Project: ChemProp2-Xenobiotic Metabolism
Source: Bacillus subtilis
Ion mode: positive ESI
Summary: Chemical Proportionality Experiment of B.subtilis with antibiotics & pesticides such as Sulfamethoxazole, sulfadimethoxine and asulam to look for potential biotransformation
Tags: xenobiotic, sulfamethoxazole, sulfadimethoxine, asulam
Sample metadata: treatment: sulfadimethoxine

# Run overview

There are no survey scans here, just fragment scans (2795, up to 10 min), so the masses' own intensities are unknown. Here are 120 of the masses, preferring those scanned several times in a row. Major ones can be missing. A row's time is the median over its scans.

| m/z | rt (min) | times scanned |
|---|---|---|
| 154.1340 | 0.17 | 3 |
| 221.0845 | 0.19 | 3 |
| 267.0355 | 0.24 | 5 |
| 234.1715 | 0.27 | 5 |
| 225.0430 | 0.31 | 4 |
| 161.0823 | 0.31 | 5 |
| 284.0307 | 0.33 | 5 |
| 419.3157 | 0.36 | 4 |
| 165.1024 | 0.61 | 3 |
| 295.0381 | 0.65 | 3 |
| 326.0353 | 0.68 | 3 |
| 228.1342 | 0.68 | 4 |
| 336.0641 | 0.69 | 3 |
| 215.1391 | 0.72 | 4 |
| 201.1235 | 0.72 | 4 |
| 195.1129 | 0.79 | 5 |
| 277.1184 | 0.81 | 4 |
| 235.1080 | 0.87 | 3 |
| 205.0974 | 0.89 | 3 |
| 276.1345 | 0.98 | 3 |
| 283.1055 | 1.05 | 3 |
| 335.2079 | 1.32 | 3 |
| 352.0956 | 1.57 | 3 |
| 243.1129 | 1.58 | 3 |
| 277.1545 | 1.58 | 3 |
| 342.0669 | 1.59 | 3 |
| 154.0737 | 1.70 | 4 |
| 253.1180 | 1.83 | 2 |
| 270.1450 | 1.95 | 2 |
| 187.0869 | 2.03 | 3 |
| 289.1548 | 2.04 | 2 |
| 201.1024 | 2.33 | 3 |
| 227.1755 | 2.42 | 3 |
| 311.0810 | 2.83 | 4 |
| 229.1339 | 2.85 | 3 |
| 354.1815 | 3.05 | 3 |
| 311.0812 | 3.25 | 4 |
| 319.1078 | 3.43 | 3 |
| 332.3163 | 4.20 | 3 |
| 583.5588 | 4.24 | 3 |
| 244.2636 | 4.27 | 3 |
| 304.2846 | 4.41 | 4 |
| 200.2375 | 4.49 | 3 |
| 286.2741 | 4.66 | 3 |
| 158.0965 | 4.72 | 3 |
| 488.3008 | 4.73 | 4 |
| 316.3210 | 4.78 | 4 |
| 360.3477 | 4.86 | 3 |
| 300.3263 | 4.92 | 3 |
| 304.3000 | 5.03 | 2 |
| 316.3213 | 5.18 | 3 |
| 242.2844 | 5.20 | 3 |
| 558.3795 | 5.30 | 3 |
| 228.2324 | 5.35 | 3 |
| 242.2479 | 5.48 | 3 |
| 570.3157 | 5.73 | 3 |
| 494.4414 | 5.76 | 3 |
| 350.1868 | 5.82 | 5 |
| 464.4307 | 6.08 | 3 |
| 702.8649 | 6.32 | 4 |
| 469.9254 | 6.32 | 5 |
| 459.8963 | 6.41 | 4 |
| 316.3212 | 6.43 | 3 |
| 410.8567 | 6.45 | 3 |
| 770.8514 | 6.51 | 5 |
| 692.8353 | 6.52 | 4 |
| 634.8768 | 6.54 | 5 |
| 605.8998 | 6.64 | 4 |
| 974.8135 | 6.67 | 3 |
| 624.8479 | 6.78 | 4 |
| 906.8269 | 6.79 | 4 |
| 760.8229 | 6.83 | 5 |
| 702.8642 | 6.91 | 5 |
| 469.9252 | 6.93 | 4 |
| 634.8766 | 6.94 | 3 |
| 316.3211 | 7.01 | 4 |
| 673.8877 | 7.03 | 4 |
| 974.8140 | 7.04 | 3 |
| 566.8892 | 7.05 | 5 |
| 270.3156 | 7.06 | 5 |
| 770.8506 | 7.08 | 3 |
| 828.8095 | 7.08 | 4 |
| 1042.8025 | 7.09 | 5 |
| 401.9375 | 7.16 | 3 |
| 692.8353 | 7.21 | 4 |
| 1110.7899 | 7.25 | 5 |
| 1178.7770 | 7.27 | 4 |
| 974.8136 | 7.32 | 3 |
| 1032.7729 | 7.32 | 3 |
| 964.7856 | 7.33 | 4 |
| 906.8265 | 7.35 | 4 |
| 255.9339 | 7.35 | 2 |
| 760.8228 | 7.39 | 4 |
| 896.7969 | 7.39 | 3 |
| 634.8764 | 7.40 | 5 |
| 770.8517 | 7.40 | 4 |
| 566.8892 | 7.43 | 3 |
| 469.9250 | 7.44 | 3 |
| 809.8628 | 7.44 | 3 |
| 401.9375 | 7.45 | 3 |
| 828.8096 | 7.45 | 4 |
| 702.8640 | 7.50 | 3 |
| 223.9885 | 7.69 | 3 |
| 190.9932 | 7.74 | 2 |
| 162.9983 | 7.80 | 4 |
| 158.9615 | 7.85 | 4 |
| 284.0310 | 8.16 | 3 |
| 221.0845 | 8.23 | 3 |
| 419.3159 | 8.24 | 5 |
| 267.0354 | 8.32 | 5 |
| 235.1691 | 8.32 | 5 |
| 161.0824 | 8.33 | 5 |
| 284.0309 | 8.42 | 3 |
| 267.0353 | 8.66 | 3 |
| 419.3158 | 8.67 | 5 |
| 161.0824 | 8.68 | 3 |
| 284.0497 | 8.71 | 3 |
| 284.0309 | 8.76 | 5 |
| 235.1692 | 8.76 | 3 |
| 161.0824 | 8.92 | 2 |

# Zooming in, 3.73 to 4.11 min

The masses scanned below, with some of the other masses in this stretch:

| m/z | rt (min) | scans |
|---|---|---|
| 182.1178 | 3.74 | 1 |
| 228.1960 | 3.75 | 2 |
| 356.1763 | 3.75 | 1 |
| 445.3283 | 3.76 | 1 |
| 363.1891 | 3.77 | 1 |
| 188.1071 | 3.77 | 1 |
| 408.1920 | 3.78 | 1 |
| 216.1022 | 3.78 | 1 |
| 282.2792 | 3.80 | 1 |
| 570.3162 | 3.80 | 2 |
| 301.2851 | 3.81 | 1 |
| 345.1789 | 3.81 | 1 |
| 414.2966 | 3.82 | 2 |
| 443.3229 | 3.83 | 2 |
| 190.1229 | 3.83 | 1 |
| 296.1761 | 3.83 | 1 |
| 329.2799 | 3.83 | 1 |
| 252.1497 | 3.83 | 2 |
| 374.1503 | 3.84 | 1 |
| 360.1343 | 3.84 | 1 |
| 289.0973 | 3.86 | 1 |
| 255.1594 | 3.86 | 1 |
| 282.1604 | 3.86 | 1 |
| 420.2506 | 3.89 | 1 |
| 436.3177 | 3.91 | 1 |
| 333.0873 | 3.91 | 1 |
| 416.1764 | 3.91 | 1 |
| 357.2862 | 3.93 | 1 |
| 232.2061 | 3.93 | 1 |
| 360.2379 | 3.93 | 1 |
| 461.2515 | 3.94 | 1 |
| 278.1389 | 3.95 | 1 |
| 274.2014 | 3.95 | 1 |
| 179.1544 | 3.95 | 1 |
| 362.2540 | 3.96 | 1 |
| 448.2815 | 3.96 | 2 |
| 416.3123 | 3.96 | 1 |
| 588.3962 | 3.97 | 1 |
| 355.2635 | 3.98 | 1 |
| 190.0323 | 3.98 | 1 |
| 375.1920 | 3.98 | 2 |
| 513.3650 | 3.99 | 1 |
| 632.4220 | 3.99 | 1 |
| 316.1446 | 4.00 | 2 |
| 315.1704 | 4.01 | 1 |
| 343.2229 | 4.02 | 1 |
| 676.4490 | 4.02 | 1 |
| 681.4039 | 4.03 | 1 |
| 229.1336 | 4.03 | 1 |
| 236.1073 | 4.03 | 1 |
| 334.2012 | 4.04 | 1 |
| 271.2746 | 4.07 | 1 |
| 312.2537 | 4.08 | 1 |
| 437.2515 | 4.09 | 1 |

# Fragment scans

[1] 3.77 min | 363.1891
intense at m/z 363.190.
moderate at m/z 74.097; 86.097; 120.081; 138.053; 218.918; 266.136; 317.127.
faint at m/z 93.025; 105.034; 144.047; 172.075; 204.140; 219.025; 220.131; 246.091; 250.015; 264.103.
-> Likely formula C17H28N2O5 ([M+Na]+, ion C17H28N2NaO5+). Likely class: Carboxylic acids and derivatives. Another ion of the same compound would help confirm this.
Annotated peaks:
- m/z 74.097 C4H12N+
- m/z 86.097 C5H12N+
- m/z 105.034 C7H5O+
- m/z 120.081 C8H10N+
- m/z 138.053 C5H9NNaO2+
- m/z 220.131 C11H19NNaO2+
- m/z 266.136 C12H21NNaO4+ loss of C5H7NO
- m/z 363.190 C17H28N2NaO5+ precursor

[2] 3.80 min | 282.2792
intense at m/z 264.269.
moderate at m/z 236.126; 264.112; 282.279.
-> Likely formula C18H35NO ([M+H]+, ion C18H36NO+).
Annotated peaks:
- m/z 264.269 C18H34N+ loss of H2O
- m/z 282.279 C18H36NO+ precursor

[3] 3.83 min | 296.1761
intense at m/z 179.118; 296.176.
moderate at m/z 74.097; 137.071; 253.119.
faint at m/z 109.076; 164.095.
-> Likely formula C18H21N3O ([M+H]+, ion C18H22N3O+). Likely class: Indoles and derivatives.
Annotated peaks:
- m/z 74.097 C4H12N+
- m/z 137.071 C7H9N2O+
- m/z 179.118 C10H15N2O+
- m/z 296.176 C18H22N3O+ precursor
Candidates for C18H21N3O [M+H]+, with the chance of each:
- COc1nc(CC(C)C)cnc1Cc1c[nH]c2ccccc12, p=0.20
- Cc1nc(CC(C)C)c(=O)[nH]c1Cc1c[nH]c2ccccc12 (in silico), p=0.07
- CC(C)C(C)c1ncc(Cc2c[nH]c3ccccc23)[nH]c1=O (in silico), p=0.05
- not listed, p=0.68

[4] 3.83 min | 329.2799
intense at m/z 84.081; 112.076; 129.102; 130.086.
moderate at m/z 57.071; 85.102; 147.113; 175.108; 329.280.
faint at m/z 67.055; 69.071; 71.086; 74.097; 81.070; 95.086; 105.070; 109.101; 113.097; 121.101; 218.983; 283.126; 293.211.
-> Likely formula C18H36N2O3 ([M+H]+, ion C18H37N2O3+). Likely class: Carboxylic acids and derivatives.
Annotated peaks:
- m/z 57.071 C4H9+
- m/z 67.055 C5H7+
- m/z 69.071 C5H9+
- m/z 74.097 C4H12N+
- m/z 81.070 C6H9+
- m/z 84.081 C5H10N+
- m/z 85.102 C6H13+
- m/z 95.086 C7H11+
- m/z 105.070 C8H9+
- m/z 109.101 C8H13+
- m/z 112.076 C6H10NO+
- m/z 113.097 C7H13O+
- m/z 121.101 C9H13+
- m/z 129.102 C6H13N2O+
- m/z 130.086 C6H12NO2+
- m/z 147.113 C6H15N2O2+
- m/z 175.108 C7H15N2O3+
- m/z 329.280 C18H37N2O3+ precursor
Candidates for C18H36N2O3 [M+H]+, with the chance of each:
- Lys-C12:0, CCCCCCCCCCCC(=O)NC(CCCCN)C(=O)O, p=0.28
- Lauroyl Lysine, CCCCCCCCCCCC(=O)NCCCCC(N)C(=O)O, p=0.05
- not listed, p=0.67

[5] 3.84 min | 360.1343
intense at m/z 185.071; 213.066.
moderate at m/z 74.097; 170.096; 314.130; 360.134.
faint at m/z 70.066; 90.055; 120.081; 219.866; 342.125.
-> Likely formula C21H17N3O3 ([M+H]+, ion C21H18N3O3+). Likely class: Carboxylic acids and derivatives.
Annotated peaks:
- m/z 90.055 C3H8NO2+
- m/z 120.081 C8H10N+
- m/z 170.096 C12H12N+
- m/z 185.071 C11H9N2O+
- m/z 213.066 C12H9N2O2+
- m/z 314.130 C20H16N3O+ loss of CH2O2
- m/z 342.125 C21H16N3O2+ loss of H2O
- m/z 360.134 C21H18N3O3+ precursor
Candidates for C21H17N3O3 [M+H]+, with the chance of each:
- O=C(NC(Cc1ccccc1)C(=O)O)c1cc2c(cn1)[nH]c1ccccc12, p=0.48
- O=C(NC(Cc1ccccc1)C(=O)O)c1nccc2c1[nH]c1ccccc12, p=0.27
- not listed, p=0.25

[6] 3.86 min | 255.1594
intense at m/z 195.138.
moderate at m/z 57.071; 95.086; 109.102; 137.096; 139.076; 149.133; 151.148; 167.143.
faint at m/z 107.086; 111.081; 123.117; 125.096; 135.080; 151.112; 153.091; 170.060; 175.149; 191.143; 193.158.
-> Likely formula C14H22O4 ([M+H]+, ion C14H23O4+).
Annotated peaks:
- m/z 57.071 C4H9+
- m/z 95.086 C7H11+
- m/z 107.086 C8H11+
- m/z 109.102 C8H13+
- m/z 111.081 C7H11O+
- m/z 125.096 C8H13O+
- m/z 135.080 C9H11O+
- m/z 137.096 C9H13O+
- m/z 139.076 C8H11O2+
- m/z 149.133 C11H17+
- m/z 151.148 C11H19+
- m/z 167.143 C11H19O+ loss of C3H4O3
- m/z 191.143 C13H19O+ loss of CH2O2 + H2O
- m/z 193.158 C13H21O+ loss of CH2O3
- m/z 195.138 C12H19O2+ loss of C2H4O2

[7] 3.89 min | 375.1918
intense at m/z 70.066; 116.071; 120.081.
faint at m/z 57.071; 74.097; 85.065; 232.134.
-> Likely formula C20H26N2O5 ([M+H]+, ion C20H27N2O5+). Likely class: Carboxylic acids and derivatives.
Annotated peaks:
- m/z 57.071 C4H9+
- m/z 70.066 C4H8N+
- m/z 85.065 C5H9O+
- m/z 116.071 C5H10NO2+
- m/z 120.081 C8H10N+
- m/z 232.134 C14H18NO2+
Candidates for C20H26N2O5 [M+H]+, with the chance of each:
- CC(C)CC(=O)C(=O)NC(Cc1ccccc1)C(=O)N1CCCC1C(=O)O (in silico), p=0.11
- CCC(C)C(=O)C(=O)NC(Cc1ccccc1)C(=O)N1CCCC1C(=O)O (in silico), p=0.08
- not listed, p=0.81

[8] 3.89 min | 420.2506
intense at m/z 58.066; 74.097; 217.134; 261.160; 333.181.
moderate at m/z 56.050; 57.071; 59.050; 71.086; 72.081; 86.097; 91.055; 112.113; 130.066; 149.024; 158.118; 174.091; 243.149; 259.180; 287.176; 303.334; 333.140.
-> Small ions: 158.118 C8H16NO2+, 130.066 C9H8N+, 112.113 C7H14N+, 91.055 C7H7+, 86.097 C5H12N+.

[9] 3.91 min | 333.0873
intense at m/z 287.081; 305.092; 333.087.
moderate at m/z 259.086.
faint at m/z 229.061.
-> Likely formula C19H12N2O4 ([M+H]+, ion C19H13N2O4+). Likely class: Harmala alkaloids.
Annotated peaks:
- m/z 229.061 C12H9N2O3+
- m/z 259.086 C17H11N2O+ loss of C2H2O3
- m/z 287.081 C18H11N2O2+ loss of CH2O2
- m/z 305.092 C18H13N2O3+ loss of CO
- m/z 333.087 C19H13N2O4+ precursor
Candidates for C19H12N2O4 [M+H]+, with the chance of each:
- O=C(O)c1cc2c([nH]c3ccccc32)c(C(=O)c2ccc(O)cc2)n1 (in silico), p=0.18
- not listed, p=0.82

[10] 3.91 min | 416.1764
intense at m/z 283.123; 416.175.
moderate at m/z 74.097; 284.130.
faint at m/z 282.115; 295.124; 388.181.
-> Best formula C18H19F2N9O as [M+H]+; not identified further.
Annotated peaks:
- m/z 74.097 C4H12N+
- m/z 282.115 C15H13FN5+
- m/z 283.123 C10H13F2N8+
- m/z 284.130 C10H14F2N8+•
- m/z 416.175 C18H20F2N9O+ precursor

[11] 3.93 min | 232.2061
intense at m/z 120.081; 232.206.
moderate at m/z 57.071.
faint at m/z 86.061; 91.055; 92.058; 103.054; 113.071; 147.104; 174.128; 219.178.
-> Likely formula C16H25N ([M+H]+, ion C16H26N+).
Annotated peaks:
- m/z 57.071 C4H9+
- m/z 91.055 C7H7+
- m/z 103.054 C8H7+
- m/z 120.081 C8H10N+
- m/z 174.128 C12H16N+ loss of C4H10
- m/z 232.206 C16H26N+ precursor

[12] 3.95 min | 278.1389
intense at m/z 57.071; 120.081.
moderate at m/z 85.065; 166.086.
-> Likely formula C15H19NO4 ([M+H]+, ion C15H20NO4+). Likely class: Carboxylic acids and derivatives.
Annotated peaks:
- m/z 57.071 C4H9+
- m/z 85.065 C5H9O+
- m/z 120.081 C8H10N+
- m/z 166.086 C9H12NO2+
Candidates for C15H19NO4 [M+H]+, with the chance of each:
- CC(C)CC(=O)C(=O)NC(Cc1ccccc1)C(=O)O (in silico), p=0.15
- CCC(C)C(=O)C(=O)NC(Cc1ccccc1)C(=O)O (in silico), p=0.03
- not listed, p=0.82

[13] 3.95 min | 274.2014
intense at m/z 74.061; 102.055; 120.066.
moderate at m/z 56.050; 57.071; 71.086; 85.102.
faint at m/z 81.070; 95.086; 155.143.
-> Likely formula C14H27NO4 ([M+H]+, ion C14H28NO4+). Likely class: Carboxylic acids and derivatives.
Annotated peaks:
- m/z 56.050 C3H6N+
- m/z 57.071 C4H9+
- m/z 71.086 C5H11+
- m/z 74.061 C3H8NO+
- m/z 81.070 C6H9+
- m/z 85.102 C6H13+
- m/z 95.086 C7H11+
- m/z 102.055 C4H8NO2+
- m/z 120.066 C4H10NO3+
- m/z 155.143 C10H19O+
Candidates for C14H27NO4 [M+H]+, with the chance of each:
- Thr-C10:0, CCCCCCCCCC(=O)NC(C(=O)O)C(C)O (in silico), p=0.11
- not listed, p=0.89

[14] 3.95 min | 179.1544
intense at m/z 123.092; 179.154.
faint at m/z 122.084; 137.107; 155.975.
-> Likely formula C11H18N2 ([M+H]+, ion C11H19N2+).
Annotated peaks:
- m/z 122.084 C7H10N2+•
- m/z 123.092 C7H11N2+ loss of C4H8
- m/z 137.107 C8H13N2+ loss of C3H6
- m/z 179.154 C11H19N2+ precursor
Candidates for C11H18N2 [M+H]+, with the chance of each:
- Cc1cnc(C)c(CCC(C)C)n1, p=0.10
- 2,5-Dimethyl-3-(2-methylbutyl)pyrazine, CCC(C)Cc1nc(C)cnc1C, p=0.05
- not listed, p=0.85

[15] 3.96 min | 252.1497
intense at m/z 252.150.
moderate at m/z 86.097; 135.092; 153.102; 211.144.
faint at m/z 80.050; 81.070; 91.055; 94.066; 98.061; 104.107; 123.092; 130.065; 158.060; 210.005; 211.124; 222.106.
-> The ion is C16H18N3+. Likely class: Indoles and derivatives.
Annotated peaks:
- m/z 80.050 C5H6N+
- m/z 81.070 C6H9+
- m/z 86.097 C5H12N+
- m/z 91.055 C7H7+
- m/z 94.066 C6H8N+
- m/z 123.092 C7H11N2+
- m/z 130.065 C9H8N+
- m/z 135.092 C8H11N2+
- m/z 211.124 C14H15N2+ loss of C2H3N
- m/z 252.150 C16H18N3+ precursor

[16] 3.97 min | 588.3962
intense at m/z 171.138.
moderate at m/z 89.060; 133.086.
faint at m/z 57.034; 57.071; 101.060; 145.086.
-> Likely formula C27H54O12 ([M+NH4]+, ion C27H58NO12+).
Annotated peaks:
- m/z 57.034 C3H5O+
- m/z 57.071 C4H9+
- m/z 89.060 C4H9O2+
- m/z 101.060 C5H9O2+
- m/z 133.086 C6H13O3+
- m/z 145.086 C7H13O3+
- m/z 171.138 C10H19O2+
Candidates for C27H54O12 [M+NH4]+, with the chance of each:
- CCCCCCCC(=O)OCCOCCOCCOCCOCC(O)COCCOCCOCCOCCO, p=0.48
- CCCCCCCC(=O)OCCOCCOCCOCCOCCOCCOCCOCCOCC(O)CO, p=0.08
- not listed, p=0.44

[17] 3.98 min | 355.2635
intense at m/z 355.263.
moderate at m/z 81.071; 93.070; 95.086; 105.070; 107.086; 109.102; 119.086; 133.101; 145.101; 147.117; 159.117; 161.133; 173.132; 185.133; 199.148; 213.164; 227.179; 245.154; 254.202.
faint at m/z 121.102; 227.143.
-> The ion is C24H35O2+. Likely class: Steroids and steroid derivatives.
Annotated peaks:
- m/z 81.071 C6H9+
- m/z 93.070 C7H9+
- m/z 95.086 C7H11+
- m/z 105.070 C8H9+
- m/z 107.086 C8H11+
- m/z 109.102 C8H13+
- m/z 119.086 C9H11+
- m/z 121.102 C9H13+
- m/z 133.101 C10H13+
- m/z 145.101 C11H13+
- m/z 147.117 C11H15+
- m/z 159.117 C12H15+
- m/z 161.133 C12H17+
- m/z 173.132 C13H17+
- m/z 185.133 C14H17+
- m/z 199.148 C15H19+
- m/z 213.164 C16H21+
- m/z 227.143 C16H19O+
- m/z 227.179 C17H23+
- m/z 245.154 C16H21O2+
- m/z 355.263 C24H35O2+ precursor

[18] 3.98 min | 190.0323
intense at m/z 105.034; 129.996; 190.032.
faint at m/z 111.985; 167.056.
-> The ion is C10H8NOS+. Likely class: Organooxygen compounds.
Annotated peaks:
- m/z 105.034 C7H5O+ loss of C3H3NS
- m/z 111.985 C4H2NOS+ loss of C6H6
- m/z 190.032 C10H8NOS+ precursor

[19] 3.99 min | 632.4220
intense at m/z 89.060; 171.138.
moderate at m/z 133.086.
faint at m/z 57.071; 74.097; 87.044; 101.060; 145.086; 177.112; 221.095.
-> Likely formula C29H58O13 ([M+NH4]+, ion C29H62NO13+).
Annotated peaks:
- m/z 89.060 C4H9O2+
- m/z 133.086 C6H13O3+
- m/z 145.086 C7H13O3+
- m/z 171.138 C10H19O2+
Candidates for C29H58O13 [M+NH4]+, with the chance of each:
- CCCCCCCC(=O)OCCOCCOCCOCCOCCOCC(O)COCCOCCOCCOCCO (in silico), p=0.09
- CCCCCCCC(=O)OCCOCCOCCOCCOCCOCCOCCOCCOCCOCC(O)CO (in silico), p=0.06
- not listed, p=0.85

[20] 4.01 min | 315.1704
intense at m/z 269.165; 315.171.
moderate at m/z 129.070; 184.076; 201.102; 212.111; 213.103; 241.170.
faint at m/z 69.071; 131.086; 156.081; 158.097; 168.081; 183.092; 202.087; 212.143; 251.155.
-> Likely formula C18H22N2O3 ([M+H]+, ion C18H23N2O3+). Likely class: Carboxylic acids and derivatives.
Annotated peaks:
- m/z 69.071 C5H9+
- m/z 129.070 C10H9+
- m/z 131.086 C10H11+
- m/z 156.081 C11H10N+
- m/z 158.097 C11H12N+
- m/z 183.092 C12H11N2+
- m/z 184.076 C12H10NO+
- m/z 201.102 C12H13N2O+
- m/z 213.103 C13H13N2O+
- m/z 241.170 C16H21N2+ loss of C2H2O3
- m/z 251.155 C17H19N2+ loss of CH2O2 + H2O
- m/z 269.165 C17H21N2O+ loss of CH2O2
- m/z 315.171 C18H23N2O3+ precursor

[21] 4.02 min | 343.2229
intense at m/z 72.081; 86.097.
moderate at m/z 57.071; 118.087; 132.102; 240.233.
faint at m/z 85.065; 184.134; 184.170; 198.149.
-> Likely formula C17H30N2O5 ([M+H]+, ion C17H31N2O5+). Likely class: Carboxylic acids and derivatives.
Annotated peaks:
- m/z 57.071 C4H9+
- m/z 72.081 C4H10N+
- m/z 85.065 C5H9O+
- m/z 86.097 C5H12N+
- m/z 118.087 C5H12NO2+
- m/z 132.102 C6H14NO2+
- m/z 184.134 C10H18NO2+
- m/z 184.170 C11H22NO+
- m/z 198.149 C11H20NO2+
- m/z 240.233 C15H30NO+

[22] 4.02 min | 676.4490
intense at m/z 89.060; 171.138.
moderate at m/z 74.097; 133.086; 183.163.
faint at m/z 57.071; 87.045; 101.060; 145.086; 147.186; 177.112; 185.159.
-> The ion is C31H66NO14+. Likely class: Glycerolipids.
Annotated peaks:
- m/z 57.071 C4H9+
- m/z 87.045 C4H7O2+
- m/z 89.060 C4H9O2+
- m/z 101.060 C5H9O2+
- m/z 133.086 C6H13O3+
- m/z 145.086 C7H13O3+
- m/z 171.138 C10H19O2+
- m/z 177.112 C8H17O4+

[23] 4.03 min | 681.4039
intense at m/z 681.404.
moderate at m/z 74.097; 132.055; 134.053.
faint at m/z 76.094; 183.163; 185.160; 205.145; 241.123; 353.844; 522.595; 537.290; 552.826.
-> The ion is C31H62NaO14+. Another ion of the same compound would help confirm this.

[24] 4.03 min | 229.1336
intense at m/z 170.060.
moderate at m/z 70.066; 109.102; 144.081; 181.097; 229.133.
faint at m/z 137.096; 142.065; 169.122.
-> Likely formula C14H16N2O ([M+H]+, ion C14H17N2O+).
Annotated peaks:
- m/z 70.066 C4H8N+
- m/z 109.102 C8H13+
- m/z 137.096 C9H13O+ loss of C5H4N2
- m/z 142.065 C10H8N+ loss of C4H9NO
- m/z 144.081 C10H10N+ loss of C4H7NO
- m/z 170.060 C11H8NO+ loss of C3H9N
- m/z 229.133 C14H17N2O+ precursor
Candidates for C14H16N2O [M+H]+, with the chance of each:
- 3-(1H-indol-3-yl)-N-propan-2-ylprop-2-enamide, CC(C)NC(=O)C=Cc1c[nH]c2ccccc12, p=0.08
- CCCNC(=O)C=Cc1c[nH]c2ccccc12 (in silico), p=0.05
- not listed, p=0.87

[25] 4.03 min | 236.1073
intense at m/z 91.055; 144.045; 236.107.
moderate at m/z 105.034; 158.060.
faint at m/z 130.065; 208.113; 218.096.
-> Likely formula C16H13NO ([M+H]+, ion C16H14NO+).
Annotated peaks:
- m/z 91.055 C7H7+
- m/z 105.034 C7H5O+
- m/z 130.065 C9H8N+
- m/z 144.045 C9H6NO+ loss of C7H8
- m/z 158.060 C10H8NO+ loss of C6H6
- m/z 218.096 C16H12N+ loss of H2O
- m/z 236.107 C16H14NO+ precursor
Candidates for C16H13NO [M+H]+, with the chance of each:
- 1-(1H-indol-3-yl)-2-phenylethanone, O=C(Cc1ccccc1)c1c[nH]c2ccccc12, p=0.19
- not listed, p=0.81

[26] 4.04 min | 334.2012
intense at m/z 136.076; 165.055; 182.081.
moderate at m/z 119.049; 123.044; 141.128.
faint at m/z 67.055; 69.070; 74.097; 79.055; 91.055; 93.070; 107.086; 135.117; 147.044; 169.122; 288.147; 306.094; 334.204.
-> Likely formula C19H27NO4 ([M+H]+, ion C19H28NO4+). Likely class: Carboxylic acids and derivatives.
Annotated peaks:
- m/z 67.055 C5H7+
- m/z 69.070 C5H9+
- m/z 74.097 C4H12N+
- m/z 79.055 C6H7+
- m/z 91.055 C7H7+
- m/z 93.070 C7H9+
- m/z 107.086 C8H11+
- m/z 119.049 C8H7O+
- m/z 123.044 C7H7O2+
- m/z 135.117 C10H15+
- m/z 136.076 C8H10NO+
- m/z 141.128 C9H17O+
- m/z 147.044 C9H7O2+
- m/z 165.055 C9H9O3+
- m/z 169.122 C10H17O2+
- m/z 182.081 C9H12NO3+
- m/z 334.204 C19H28NO4+ precursor

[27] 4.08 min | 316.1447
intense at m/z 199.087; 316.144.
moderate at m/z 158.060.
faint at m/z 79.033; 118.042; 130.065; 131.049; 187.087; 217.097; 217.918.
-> Likely formula C20H17N3O ([M+H]+, ion C20H18N3O+). Likely class: Indoles and derivatives.
Annotated peaks:
- m/z 118.042 C8H6O+•
- m/z 130.065 C9H8N+
- m/z 131.049 C9H7O+
- m/z 158.060 C10H8NO+
- m/z 187.087 C11H11N2O+
- m/z 199.087 C12H11N2O+
- m/z 316.144 C20H18N3O+ precursor

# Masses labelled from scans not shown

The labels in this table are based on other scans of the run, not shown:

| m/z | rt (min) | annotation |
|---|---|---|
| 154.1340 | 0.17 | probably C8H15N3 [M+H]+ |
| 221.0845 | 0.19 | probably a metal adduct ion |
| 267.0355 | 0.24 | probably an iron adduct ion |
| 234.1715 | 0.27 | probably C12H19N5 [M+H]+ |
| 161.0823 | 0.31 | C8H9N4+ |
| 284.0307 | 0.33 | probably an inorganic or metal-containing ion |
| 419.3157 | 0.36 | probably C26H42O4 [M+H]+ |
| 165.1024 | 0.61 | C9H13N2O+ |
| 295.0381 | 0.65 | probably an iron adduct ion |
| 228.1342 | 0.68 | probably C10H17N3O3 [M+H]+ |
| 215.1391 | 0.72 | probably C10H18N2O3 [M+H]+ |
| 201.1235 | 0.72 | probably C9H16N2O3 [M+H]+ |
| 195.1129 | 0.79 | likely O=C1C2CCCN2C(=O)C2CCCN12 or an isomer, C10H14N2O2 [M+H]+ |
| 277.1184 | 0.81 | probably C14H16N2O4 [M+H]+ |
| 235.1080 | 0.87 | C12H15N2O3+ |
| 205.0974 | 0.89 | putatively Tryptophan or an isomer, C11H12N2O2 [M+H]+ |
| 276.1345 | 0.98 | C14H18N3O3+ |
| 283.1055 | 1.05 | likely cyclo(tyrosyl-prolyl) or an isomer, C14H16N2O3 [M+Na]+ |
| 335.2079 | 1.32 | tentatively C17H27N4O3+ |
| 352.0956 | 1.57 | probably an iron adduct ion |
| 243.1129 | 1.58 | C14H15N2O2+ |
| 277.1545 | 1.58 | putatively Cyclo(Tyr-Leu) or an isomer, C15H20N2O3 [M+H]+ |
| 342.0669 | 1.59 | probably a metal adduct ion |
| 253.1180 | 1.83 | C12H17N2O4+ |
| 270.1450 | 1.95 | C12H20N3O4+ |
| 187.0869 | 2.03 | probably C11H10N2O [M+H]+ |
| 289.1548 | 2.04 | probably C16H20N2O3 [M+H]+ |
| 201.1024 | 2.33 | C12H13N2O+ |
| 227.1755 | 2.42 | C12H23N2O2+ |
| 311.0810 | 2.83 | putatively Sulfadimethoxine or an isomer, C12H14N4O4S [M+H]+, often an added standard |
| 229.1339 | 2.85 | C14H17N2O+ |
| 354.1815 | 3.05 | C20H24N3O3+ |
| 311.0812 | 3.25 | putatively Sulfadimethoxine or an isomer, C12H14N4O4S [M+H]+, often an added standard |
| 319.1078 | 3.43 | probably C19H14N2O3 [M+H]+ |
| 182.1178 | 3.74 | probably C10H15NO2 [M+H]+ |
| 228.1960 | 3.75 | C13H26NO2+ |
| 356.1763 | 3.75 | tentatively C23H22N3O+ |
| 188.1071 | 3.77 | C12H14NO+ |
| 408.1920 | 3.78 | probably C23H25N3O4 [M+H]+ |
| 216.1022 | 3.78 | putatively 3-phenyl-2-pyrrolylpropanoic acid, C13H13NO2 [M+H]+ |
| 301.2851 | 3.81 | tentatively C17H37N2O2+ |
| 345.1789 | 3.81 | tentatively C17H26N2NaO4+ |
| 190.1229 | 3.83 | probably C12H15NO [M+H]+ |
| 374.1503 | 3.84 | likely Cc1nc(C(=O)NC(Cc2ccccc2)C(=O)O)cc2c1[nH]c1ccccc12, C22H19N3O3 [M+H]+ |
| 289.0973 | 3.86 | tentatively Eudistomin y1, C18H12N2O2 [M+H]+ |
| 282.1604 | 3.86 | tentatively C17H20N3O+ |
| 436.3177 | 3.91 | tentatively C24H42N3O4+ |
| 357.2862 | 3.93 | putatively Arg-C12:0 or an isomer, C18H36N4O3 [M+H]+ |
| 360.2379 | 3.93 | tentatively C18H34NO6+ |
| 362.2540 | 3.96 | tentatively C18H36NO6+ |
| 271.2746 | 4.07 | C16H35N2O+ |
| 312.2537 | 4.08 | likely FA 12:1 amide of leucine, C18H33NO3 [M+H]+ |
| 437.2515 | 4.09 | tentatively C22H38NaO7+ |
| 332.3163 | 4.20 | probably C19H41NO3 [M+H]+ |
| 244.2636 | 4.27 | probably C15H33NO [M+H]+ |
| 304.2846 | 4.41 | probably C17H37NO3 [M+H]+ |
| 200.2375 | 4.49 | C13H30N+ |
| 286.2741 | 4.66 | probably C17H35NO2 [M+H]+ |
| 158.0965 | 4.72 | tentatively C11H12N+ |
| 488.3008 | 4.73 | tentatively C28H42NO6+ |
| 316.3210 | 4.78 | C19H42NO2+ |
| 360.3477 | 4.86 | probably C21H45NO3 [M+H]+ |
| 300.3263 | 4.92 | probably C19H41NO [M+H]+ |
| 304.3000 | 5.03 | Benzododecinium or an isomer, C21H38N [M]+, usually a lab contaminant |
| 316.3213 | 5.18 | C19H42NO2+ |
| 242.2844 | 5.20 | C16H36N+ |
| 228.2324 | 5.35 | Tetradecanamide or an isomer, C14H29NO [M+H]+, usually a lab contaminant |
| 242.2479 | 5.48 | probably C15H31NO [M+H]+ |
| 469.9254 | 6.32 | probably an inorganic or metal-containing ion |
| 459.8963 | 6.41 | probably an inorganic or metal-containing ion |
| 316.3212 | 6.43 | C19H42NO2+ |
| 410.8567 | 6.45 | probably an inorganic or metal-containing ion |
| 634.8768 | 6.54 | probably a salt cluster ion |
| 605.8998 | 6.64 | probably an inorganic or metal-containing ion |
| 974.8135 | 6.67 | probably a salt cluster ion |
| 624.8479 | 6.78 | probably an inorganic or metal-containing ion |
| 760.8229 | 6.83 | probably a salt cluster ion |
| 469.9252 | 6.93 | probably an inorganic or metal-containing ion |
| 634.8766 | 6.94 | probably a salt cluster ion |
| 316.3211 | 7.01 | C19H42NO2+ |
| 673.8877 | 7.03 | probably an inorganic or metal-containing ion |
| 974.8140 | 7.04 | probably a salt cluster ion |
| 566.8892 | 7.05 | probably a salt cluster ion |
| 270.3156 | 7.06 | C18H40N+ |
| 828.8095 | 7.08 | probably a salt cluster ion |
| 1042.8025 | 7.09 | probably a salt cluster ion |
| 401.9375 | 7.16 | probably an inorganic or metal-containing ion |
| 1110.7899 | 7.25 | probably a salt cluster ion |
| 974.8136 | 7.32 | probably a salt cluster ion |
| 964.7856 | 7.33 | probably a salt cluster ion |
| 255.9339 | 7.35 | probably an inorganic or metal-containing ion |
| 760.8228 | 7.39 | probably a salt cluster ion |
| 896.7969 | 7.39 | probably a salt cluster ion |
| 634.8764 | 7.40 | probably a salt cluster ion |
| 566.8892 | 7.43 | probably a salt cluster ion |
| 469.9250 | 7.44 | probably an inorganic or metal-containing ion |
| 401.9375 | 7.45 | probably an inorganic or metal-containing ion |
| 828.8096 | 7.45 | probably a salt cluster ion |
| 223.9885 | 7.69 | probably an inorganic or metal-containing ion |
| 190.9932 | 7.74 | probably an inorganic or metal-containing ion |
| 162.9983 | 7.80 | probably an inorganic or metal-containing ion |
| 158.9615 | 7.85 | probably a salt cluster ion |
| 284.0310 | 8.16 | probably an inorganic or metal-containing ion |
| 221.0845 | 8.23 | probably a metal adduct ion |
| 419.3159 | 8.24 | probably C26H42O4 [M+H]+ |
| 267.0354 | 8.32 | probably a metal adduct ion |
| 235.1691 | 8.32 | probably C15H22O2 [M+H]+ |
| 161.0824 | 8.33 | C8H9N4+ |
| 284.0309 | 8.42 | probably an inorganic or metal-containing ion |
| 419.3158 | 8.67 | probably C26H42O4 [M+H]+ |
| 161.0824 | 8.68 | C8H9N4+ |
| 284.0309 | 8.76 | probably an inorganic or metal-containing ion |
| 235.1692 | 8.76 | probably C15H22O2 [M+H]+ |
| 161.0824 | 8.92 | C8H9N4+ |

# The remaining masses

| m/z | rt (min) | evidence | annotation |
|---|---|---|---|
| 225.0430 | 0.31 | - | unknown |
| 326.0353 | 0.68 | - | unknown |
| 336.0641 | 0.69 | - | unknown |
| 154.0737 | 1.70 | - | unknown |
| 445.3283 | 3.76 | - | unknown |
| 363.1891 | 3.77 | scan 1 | probably C17H28N2O5 [M+Na]+ |
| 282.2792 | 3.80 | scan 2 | probably C18H35NO [M+H]+ |
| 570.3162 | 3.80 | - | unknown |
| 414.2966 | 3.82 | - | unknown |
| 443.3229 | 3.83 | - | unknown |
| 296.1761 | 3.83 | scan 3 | probably C18H21N3O [M+H]+ |
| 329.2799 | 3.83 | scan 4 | probably C18H36N2O3 [M+H]+ |
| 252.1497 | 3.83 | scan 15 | C16H18N3+ |
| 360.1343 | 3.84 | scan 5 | probably C21H17N3O3 [M+H]+ |
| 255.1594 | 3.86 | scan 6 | probably C14H22O4 [M+H]+ |
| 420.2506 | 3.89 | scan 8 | unknown |
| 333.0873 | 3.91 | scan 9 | probably C19H12N2O4 [M+H]+ |
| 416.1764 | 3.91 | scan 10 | probably C18H19F2N9O [M+H]+ |
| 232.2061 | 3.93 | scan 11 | probably C16H25N [M+H]+ |
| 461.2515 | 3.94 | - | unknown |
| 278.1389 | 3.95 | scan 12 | probably C15H19NO4 [M+H]+ |
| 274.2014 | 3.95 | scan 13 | probably C14H27NO4 [M+H]+ |
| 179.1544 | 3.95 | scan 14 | probably C11H18N2 [M+H]+ |
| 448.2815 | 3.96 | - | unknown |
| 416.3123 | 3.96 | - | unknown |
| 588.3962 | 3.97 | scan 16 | probably C27H54O12 [M+NH4]+ |
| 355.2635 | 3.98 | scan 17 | C24H35O2+ |
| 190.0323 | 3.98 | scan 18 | C10H8NOS+ |
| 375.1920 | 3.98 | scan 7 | probably C20H26N2O5 [M+H]+ |
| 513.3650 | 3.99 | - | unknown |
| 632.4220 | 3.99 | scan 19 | probably C29H58O13 [M+NH4]+ |
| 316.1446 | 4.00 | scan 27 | probably C20H17N3O [M+H]+ |
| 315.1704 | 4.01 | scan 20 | probably C18H22N2O3 [M+H]+ |
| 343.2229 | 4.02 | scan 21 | probably C17H30N2O5 [M+H]+ |
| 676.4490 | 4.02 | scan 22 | C31H66NO14+ |
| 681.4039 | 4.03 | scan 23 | probably C31H62NaO14+ |
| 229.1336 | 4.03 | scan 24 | probably C14H16N2O [M+H]+ |
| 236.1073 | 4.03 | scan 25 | probably C16H13NO [M+H]+ |
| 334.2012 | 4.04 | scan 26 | probably C19H27NO4 [M+H]+ |
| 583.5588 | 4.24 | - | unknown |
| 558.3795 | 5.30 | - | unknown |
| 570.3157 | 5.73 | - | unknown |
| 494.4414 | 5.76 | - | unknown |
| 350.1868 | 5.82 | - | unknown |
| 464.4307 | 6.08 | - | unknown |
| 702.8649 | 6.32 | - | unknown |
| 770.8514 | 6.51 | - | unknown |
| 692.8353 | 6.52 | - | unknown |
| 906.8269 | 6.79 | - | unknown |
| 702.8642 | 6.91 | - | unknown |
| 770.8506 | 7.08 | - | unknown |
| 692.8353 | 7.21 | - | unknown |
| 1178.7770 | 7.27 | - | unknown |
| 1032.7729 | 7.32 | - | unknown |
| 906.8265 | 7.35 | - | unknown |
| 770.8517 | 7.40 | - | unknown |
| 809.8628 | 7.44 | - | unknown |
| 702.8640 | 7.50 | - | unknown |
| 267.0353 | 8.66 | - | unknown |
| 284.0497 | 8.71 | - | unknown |